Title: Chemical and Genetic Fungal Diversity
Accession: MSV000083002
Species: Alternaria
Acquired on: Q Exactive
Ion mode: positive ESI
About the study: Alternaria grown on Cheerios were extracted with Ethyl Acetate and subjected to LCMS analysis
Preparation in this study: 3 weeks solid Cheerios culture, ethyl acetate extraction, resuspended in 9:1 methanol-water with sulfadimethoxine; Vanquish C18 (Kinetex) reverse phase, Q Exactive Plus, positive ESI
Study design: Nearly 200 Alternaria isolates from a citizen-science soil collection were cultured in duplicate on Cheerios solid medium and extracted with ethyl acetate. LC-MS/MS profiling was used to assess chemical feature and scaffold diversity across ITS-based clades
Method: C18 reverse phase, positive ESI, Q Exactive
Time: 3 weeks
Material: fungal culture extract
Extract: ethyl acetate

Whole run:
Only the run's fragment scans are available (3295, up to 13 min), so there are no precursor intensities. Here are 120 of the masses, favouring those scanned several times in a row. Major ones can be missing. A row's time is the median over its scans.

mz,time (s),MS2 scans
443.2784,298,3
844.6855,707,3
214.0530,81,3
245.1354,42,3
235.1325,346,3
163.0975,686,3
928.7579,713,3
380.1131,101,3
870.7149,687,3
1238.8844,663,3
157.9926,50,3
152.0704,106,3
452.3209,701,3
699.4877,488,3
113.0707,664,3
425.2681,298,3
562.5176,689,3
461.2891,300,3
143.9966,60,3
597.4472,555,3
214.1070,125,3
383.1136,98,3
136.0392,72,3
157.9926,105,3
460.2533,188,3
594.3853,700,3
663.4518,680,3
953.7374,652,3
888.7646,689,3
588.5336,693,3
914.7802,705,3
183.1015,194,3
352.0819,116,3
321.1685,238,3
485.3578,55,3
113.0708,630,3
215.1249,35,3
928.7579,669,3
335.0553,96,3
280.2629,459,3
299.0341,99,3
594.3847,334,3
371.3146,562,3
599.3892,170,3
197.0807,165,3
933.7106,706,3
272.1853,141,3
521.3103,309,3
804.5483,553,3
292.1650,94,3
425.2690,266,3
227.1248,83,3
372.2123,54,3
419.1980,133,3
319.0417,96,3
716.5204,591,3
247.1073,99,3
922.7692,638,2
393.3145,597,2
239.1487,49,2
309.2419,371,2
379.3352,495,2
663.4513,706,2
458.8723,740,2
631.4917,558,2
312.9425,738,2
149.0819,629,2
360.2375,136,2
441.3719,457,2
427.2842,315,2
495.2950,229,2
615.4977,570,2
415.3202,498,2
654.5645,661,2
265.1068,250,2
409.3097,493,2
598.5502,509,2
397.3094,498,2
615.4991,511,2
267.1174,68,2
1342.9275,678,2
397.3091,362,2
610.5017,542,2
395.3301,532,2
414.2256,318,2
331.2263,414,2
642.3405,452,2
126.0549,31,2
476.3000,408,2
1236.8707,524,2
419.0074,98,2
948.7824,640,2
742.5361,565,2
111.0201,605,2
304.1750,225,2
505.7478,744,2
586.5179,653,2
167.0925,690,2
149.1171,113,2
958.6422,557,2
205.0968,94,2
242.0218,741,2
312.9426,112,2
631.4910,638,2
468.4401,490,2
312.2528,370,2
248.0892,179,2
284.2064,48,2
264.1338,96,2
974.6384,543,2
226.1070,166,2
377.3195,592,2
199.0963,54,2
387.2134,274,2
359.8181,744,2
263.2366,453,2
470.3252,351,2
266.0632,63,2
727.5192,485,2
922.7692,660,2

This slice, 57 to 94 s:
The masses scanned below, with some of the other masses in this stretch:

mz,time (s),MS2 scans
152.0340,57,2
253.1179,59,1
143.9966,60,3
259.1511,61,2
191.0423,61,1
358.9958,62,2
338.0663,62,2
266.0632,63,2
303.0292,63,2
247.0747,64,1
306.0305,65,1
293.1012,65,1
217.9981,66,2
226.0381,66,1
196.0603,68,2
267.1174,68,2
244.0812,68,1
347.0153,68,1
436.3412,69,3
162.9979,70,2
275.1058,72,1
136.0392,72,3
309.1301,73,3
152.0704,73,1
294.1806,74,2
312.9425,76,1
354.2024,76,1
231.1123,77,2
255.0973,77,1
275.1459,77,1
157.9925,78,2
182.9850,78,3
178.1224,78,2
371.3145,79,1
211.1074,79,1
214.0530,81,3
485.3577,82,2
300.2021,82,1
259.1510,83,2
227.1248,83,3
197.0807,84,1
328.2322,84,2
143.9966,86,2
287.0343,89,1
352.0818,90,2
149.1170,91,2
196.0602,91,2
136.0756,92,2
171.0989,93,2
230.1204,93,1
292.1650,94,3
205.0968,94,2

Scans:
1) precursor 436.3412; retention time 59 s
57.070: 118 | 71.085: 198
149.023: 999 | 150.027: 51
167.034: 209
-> Likely formula C26H42O4 ([M+NH4]+, ion C26H46NO4+). Likely class: Benzene and substituted derivatives.
Assigned peaks:
57.070 = C4H9+
71.085 = C5H11+
149.023 = C8H5O3+
167.034 = C8H7O4+
Possible structures for C26H42O4 [M+NH4]+ (probability):
Dinonyl phthalate, CCCCCCCCCOC(=O)c1ccccc1C(=O)OCCCCCCCCC 11%
Octyl decyl phthalate, CCCCCCCCCCOC(=O)c1ccccc1C(=O)OCCCCCCCC 5%
1-O-heptyl 2-O-undecyl benzene-1,2-dicarboxylate, CCCCCCCCCCCOC(=O)c1ccccc1C(=O)OCCCCCCC 4%
bis(2-ethylheptyl) benzene-1,2-dicarboxylate, CCCCCC(CC)COC(=O)c1ccccc1C(=O)OCC(CC)CCCCC 3%
something else 77%

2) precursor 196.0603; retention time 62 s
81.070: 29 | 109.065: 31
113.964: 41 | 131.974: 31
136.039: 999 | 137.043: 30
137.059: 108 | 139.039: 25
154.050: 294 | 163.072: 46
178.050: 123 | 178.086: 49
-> Likely formula C9H9NO4 ([M+H]+, ion C9H10NO4+). Likely class: Benzene and substituted derivatives.
Assigned peaks:
136.039 = C7H6NO2+ (loss of C2H4O2)
137.059 = C8H9O2+ (loss of CHNO2)
154.050 = C7H8NO3+ (loss of C2H2O)
178.050 = C9H8NO3+ (loss of H2O)
Possible structures for C9H9NO4 [M+H]+ (probability):
4-acetamidosalicylic acid, CC(=O)Nc1ccc(C(=O)O)c(O)c1 9%
N-Acetyl Mesalazine, CC(=O)Nc1ccc(O)c(C(=O)O)c1 7%
3-Acetamido-4-hydroxybenzoic acid, CC(=O)Nc1cc(C(=O)O)ccc1O 3%
something else 81%

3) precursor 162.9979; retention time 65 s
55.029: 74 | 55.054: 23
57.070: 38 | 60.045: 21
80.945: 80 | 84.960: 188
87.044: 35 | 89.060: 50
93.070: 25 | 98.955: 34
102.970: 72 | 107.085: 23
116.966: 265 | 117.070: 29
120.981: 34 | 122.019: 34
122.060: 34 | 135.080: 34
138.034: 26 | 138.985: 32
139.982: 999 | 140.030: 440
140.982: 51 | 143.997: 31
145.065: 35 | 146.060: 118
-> Reads as inorganic or metal-containing ion.

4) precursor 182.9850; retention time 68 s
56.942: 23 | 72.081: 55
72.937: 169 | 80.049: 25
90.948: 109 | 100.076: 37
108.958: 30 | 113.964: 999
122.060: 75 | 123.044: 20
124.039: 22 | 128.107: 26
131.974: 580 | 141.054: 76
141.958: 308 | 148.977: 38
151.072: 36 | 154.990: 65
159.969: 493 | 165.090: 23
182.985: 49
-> Reads as inorganic or metal-containing ion.

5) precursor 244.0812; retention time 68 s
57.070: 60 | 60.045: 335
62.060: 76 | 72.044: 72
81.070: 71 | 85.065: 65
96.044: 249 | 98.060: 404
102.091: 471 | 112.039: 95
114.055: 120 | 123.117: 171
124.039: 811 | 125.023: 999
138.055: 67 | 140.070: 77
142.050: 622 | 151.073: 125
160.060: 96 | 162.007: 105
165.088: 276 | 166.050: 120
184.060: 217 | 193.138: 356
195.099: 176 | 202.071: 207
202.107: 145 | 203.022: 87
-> Ion formula probably C10H14NO6+.
Assigned peaks:
57.070 = C4H9+
60.045 = C2H6NO+
62.060 = C2H8NO+
72.044 = C3H6NO+
81.070 = C6H9+
85.065 = C5H9O+
96.044 = C5H6NO+
98.060 = C5H8NO+
112.039 = C5H6NO2+
114.055 = C5H8NO2+
124.039 = C6H6NO2+
125.023 = C6H5O3+
138.055 = C7H8NO2+
140.070 = C7H10NO2+
142.050 = C6H8NO3+
160.060 = C6H10NO4+ (loss of C4H4O2)
166.050 = C8H8NO3+ (loss of C2H6O3)
184.060 = C8H10NO4+ (loss of C2H4O2)
202.071 = C8H12NO5+ (loss of C2H2O)

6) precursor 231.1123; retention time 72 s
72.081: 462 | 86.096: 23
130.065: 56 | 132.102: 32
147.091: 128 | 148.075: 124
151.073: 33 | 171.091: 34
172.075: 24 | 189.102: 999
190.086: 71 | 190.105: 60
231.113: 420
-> Composition C13H15N2O2+; not identified further.
Assigned peaks:
72.081 = C4H10N+
130.065 = C9H8N+
147.091 = C9H11N2+ (loss of C4H4O2)
148.075 = C9H10NO+ (loss of C4H5NO)
189.102 = C11H13N2O+ (loss of C2H2O)
190.086 = C11H12NO2+ (loss of C2H3N)
231.113 = precursor

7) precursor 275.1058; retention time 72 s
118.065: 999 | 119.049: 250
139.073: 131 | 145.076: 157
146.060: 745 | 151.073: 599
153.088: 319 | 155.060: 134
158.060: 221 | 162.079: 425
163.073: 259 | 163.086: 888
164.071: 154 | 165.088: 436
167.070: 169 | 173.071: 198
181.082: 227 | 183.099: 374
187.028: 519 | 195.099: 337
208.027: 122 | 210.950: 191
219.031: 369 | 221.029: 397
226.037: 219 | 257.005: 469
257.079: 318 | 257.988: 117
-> Low-mass fragments fit 145.076 C9H9N2+, 118.065 C8H8N+.

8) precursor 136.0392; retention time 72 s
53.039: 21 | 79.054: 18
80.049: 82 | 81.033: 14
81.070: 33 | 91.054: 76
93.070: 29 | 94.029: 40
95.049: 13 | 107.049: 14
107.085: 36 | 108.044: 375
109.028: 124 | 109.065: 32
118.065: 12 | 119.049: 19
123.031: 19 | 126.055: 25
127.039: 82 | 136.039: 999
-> Composition C7H6NO2+; not identified further.
Assigned peaks:
53.039 = C4H5+ (loss of C3HNO2)
80.049 = C5H6N+ (loss of C2O2)
94.029 = C5H4NO+ (loss of C2H2O)
108.044 = C6H6NO+ (loss of CO)
109.028 = C6H5O2+ (loss of HCN)
136.039 = precursor

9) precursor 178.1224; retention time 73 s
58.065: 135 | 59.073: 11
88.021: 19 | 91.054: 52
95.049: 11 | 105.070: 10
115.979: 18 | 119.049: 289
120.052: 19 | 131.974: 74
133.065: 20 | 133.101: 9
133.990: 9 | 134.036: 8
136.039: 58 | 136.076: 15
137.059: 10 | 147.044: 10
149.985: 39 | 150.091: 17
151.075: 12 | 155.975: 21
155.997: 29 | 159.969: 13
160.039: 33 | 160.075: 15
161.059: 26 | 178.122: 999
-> Likely formula C11H15NO ([M+H]+, ion C11H16NO+).
Assigned peaks:
58.065 = C3H8N+
91.054 = C7H7+ (loss of C4H9NO)
119.049 = C8H7O+ (loss of C3H9N)
133.065 = C9H9O+ (loss of C2H7N)
136.076 = C8H10NO+ (loss of C3H6)
150.091 = C9H12NO+ (loss of C2H4)
178.122 = precursor

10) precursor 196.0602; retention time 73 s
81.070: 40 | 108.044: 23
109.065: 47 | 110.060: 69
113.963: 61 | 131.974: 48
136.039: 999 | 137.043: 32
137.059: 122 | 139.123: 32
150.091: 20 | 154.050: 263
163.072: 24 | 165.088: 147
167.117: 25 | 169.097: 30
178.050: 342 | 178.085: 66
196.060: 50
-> Likely formula C9H9NO4 ([M+H]+, ion C9H10NO4+).
Assigned peaks:
109.065 = C7H9O+ (loss of C2HNO3)
110.060 = C6H8NO+ (loss of C3H2O3)
136.039 = C7H6NO2+ (loss of C2H4O2)
137.059 = C8H9O2+ (loss of CHNO2)
154.050 = C7H8NO3+ (loss of C2H2O)
178.050 = C9H8NO3+ (loss of H2O)
196.060 = precursor

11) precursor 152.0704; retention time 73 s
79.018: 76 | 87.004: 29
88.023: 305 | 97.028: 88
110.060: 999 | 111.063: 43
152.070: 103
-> Likely formula C8H9NO2 ([M+H]+, ion C8H10NO2+).
Assigned peaks:
79.018 = C5H3O+ (loss of C3H7NO)
97.028 = C5H5O2+ (loss of C3H5N)
110.060 = C6H8NO+ (loss of C2H2O)
152.070 = precursor
Possible structures for C8H9NO2 [M+H]+ (probability):
Acetaminophen, CC(=O)Nc1ccc(O)cc1 39%
3-Acetamidophenol, CC(=O)Nc1cccc(O)c1 13%
something else 48%

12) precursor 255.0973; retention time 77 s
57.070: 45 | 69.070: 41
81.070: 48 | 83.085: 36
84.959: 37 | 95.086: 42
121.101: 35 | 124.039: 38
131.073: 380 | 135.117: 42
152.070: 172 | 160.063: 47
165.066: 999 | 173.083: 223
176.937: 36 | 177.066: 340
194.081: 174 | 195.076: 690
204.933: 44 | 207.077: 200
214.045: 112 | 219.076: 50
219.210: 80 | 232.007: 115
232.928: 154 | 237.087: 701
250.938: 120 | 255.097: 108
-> Composition C11H15N2O5+; not identified further.
Assigned peaks:
57.070 = C4H9+
69.070 = C5H9+
81.070 = C6H9+
95.086 = C7H11+
131.073 = C9H9N+•
135.117 = C10H15+
152.070 = C8H10NO2+
165.066 = C8H9N2O2+ (loss of C3H6O3)
177.066 = C9H9N2O2+ (loss of C2H6O3)
194.081 = C10H12NO3+ (loss of CH3NO2)
195.076 = C9H11N2O3+ (loss of C2H4O2)
207.077 = C10H11N2O3+ (loss of CH4O2)
219.076 = C11H11N2O3+ (loss of 2 H2O)
237.087 = C11H13N2O4+ (loss of H2O)
255.097 = precursor

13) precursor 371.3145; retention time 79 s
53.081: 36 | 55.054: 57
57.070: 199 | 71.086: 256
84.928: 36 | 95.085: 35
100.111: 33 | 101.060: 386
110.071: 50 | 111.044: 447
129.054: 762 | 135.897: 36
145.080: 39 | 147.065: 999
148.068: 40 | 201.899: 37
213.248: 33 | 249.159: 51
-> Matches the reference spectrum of Di(2-ethylhexyl) adipate. Formula C22H42O4, ion [M+H]+, structure CCCCC(CC)COC(=O)CCCCC(=O)OCC(CC)CCCC.
Assigned peaks:
55.054 = C4H7+
57.070 = C4H9+ (piece *CCCC)
71.086 = C5H11+
101.060 = C5H9O2+
111.044 = C6H7O2+
129.054 = C6H9O3+
147.065 = C6H11O4+

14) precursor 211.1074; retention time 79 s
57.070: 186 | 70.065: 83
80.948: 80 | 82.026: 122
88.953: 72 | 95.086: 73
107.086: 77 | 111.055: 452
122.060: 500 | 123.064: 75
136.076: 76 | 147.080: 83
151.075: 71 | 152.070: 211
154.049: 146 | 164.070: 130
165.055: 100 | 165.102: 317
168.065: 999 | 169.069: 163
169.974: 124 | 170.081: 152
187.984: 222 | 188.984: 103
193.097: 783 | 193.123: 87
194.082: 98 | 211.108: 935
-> Likely formula C10H14N2O3 ([M+H]+, ion C10H15N2O3+).
Assigned peaks:
57.070 = C4H9+
70.065 = C4H8N+
95.086 = C7H11+
107.086 = C8H11+
111.055 = C5H7N2O+
122.060 = C7H8NO+ (loss of C3H7NO2)
136.076 = C8H10NO+ (loss of C2H5NO2)
151.075 = C9H11O2+ (loss of CH4N2O)
152.070 = C8H10NO2+ (loss of C2H5NO)
154.049 = C7H8NO3+ (loss of C3H7N)
164.070 = C9H10NO2+ (loss of CH5NO)
165.055 = C9H9O3+ (loss of CH6N2)
165.102 = C9H13N2O+ (loss of CH2O2)
168.065 = C8H10NO3+ (loss of C2H5N)
170.081 = C8H12NO3+ (loss of C2H3N)
193.097 = C10H13N2O2+ (loss of H2O)
194.082 = C10H12NO3+ (loss of NH3)
211.108 = precursor

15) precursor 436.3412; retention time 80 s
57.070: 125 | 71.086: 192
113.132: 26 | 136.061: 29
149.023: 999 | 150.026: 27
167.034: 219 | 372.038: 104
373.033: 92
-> Likely formula C26H42O4 ([M+NH4]+, ion C26H46NO4+). Likely class: Benzene and substituted derivatives.
Assigned peaks:
57.070 = C4H9+
71.086 = C5H11+
149.023 = C8H5O3+
167.034 = C8H7O4+
Possible structures for C26H42O4 [M+NH4]+ (probability):
Dinonyl phthalate, CCCCCCCCCOC(=O)c1ccccc1C(=O)OCCCCCCCCC 11%
Octyl decyl phthalate, CCCCCCCCCCOC(=O)c1ccccc1C(=O)OCCCCCCCC 5%
1-O-heptyl 2-O-undecyl benzene-1,2-dicarboxylate, CCCCCCCCCCCOC(=O)c1ccccc1C(=O)OCCCCCCC 4%
bis(2-ethylheptyl) benzene-1,2-dicarboxylate, CCCCCC(CC)COC(=O)c1ccccc1C(=O)OCC(CC)CCCCC 3%
something else 77%

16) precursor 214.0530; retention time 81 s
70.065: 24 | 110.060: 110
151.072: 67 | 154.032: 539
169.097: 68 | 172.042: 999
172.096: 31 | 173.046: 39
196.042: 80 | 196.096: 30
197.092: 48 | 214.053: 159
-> Likely formula C9H11NO3S ([M+H]+, ion C9H12NO3S+).
Assigned peaks:
110.060 = C6H8NO+
154.032 = C7H8NOS+ (loss of C2H4O2)
172.042 = C7H10NO2S+ (loss of C2H2O)
196.042 = C9H10NO2S+ (loss of H2O)
214.053 = precursor

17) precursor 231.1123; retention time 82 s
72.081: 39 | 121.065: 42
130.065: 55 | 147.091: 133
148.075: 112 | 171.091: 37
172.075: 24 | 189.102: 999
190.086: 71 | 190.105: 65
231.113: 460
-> Composition C13H15N2O2+; not identified further. Likely class: Indoles and derivatives.
Assigned peaks:
121.065 = C8H9O+
130.065 = C9H8N+
147.091 = C9H11N2+ (loss of C4H4O2)
148.075 = C9H10NO+ (loss of C4H5NO)
189.102 = C11H13N2O+ (loss of C2H2O)
190.086 = C11H12NO2+ (loss of C2H3N)
231.113 = precursor

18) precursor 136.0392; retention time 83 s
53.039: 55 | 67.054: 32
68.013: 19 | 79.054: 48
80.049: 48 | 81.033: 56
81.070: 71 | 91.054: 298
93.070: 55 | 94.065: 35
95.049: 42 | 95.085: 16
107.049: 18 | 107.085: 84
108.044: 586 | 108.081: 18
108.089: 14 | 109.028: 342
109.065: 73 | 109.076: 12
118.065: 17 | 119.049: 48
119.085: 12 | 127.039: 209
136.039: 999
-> Composition C7H6NO2+; not identified further. Possibly formed in the source.
Assigned peaks:
53.039 = C4H5+ (loss of C3HNO2)
80.049 = C5H6N+ (loss of C2O2)
81.033 = C5H5O+ (loss of C2HNO)
108.044 = C6H6NO+ (loss of CO)
109.028 = C6H5O2+ (loss of HCN)
136.039 = precursor

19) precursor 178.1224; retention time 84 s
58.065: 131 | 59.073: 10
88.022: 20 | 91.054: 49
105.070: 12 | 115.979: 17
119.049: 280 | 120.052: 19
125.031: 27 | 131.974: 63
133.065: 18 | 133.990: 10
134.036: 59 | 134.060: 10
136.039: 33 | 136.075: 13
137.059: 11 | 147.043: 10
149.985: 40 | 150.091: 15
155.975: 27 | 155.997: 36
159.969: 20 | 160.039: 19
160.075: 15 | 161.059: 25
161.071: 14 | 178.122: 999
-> Likely formula C11H15NO ([M+H]+, ion C11H16NO+).
Assigned peaks:
58.065 = C3H8N+
91.054 = C7H7+ (loss of C4H9NO)
105.070 = C8H9+ (loss of C3H7NO)
119.049 = C8H7O+ (loss of C3H9N)
133.065 = C9H9O+ (loss of C2H7N)
136.075 = C8H10NO+ (loss of C3H6)
150.091 = C9H12NO+ (loss of C2H4)
178.122 = precursor

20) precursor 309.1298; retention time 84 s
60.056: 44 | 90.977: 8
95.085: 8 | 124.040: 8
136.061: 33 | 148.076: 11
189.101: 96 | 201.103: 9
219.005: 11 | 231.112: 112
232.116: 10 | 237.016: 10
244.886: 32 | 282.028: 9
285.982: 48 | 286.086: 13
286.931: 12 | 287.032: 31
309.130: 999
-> Ion formula probably C14H22NaO6+. This scan alone may not settle the call.

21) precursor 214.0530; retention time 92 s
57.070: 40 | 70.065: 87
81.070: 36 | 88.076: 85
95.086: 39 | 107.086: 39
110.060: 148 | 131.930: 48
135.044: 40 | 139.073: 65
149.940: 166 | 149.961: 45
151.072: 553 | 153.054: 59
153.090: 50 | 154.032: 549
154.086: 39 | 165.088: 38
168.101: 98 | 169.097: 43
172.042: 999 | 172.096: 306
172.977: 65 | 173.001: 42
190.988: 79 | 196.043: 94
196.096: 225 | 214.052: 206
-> Likely formula C9H11NO3S ([M+H]+, ion C9H12NO3S+).
Assigned peaks:
57.070 = C4H9+
70.065 = C4H8N+
110.060 = C6H8NO+
153.054 = C8H9O3+ (loss of CH3NS)
154.032 = C7H8NOS+ (loss of C2H4O2)
172.042 = C7H10NO2S+ (loss of C2H2O)
196.043 = C9H10NO2S+ (loss of H2O)
214.052 = precursor

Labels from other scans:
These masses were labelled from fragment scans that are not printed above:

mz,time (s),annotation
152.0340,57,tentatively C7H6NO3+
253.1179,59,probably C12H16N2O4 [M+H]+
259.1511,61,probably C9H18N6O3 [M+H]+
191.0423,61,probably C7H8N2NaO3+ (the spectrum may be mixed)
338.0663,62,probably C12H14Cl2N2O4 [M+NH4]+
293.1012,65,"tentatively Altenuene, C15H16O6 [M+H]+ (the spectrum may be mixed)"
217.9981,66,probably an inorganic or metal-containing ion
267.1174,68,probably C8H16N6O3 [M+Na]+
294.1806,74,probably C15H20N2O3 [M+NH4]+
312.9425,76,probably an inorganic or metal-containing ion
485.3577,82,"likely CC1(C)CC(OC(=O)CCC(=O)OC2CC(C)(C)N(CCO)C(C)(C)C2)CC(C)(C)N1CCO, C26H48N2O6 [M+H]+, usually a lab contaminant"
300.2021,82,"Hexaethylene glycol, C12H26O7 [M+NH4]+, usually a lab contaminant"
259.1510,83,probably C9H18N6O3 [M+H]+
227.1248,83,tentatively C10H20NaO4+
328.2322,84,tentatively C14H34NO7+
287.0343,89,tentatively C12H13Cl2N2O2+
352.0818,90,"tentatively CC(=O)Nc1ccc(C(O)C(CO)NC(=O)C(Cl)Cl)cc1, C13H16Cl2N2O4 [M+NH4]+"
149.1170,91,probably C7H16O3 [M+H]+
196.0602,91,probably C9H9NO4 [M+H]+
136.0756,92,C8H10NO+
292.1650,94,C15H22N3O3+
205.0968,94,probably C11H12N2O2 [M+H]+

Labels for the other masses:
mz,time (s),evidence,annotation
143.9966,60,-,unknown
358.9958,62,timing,probably [M+K]+ of the molecule that gives 338.0663 (C12H14Cl2N2O4)
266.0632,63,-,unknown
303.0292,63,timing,probably [M+H-H2O]+ of the molecule that gives 338.0663 (C12H14Cl2N2O4)
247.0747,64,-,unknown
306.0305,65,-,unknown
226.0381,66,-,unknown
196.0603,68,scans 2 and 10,probably C9H9NO4 [M+H]+
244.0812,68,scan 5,tentatively C10H14NO6+
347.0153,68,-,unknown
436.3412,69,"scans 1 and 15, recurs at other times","probably C26H42O4 [M+NH4]+ (perhaps background, or a peak's tail)"
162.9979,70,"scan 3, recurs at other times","probably an inorganic or metal-containing ion (perhaps background, or a peak's tail)"
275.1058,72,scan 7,unknown
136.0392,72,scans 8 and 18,C7H6NO2+
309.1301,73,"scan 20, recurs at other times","tentatively C14H22NaO6+ (perhaps background, or a peak's tail)"
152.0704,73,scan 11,probably C8H9NO2 [M+H]+
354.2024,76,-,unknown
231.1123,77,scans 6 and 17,C13H15N2O2+
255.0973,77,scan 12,C11H15N2O5+
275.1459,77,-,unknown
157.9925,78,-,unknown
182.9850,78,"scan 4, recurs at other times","probably an inorganic or metal-containing ion (perhaps background, or a peak's tail)"
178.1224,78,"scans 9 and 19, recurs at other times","probably C11H15NO [M+H]+ (perhaps background, or a peak's tail)"
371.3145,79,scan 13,"putatively Di(2-ethylhexyl) adipate, C22H42O4 [M+H]+, usually a lab contaminant"
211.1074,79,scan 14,probably C10H14N2O3 [M+H]+
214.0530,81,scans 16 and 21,probably C9H11NO3S [M+H]+
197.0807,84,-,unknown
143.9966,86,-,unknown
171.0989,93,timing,probably [M+Na]+ of the molecule that gives 149.1170 (C7H16O3)
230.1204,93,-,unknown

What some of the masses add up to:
- At 62 s, 3 masses probably come from one molecule, C12H14Cl2N2O4: 338.0663 [M+NH4]+, 358.9958 [M+K]+ and 303.0292 [M+H-H2O]+.
- At 91 s, 2 masses probably come from one molecule, C7H16O3: 149.1170 [M+H]+ and 171.0989 [M+Na]+.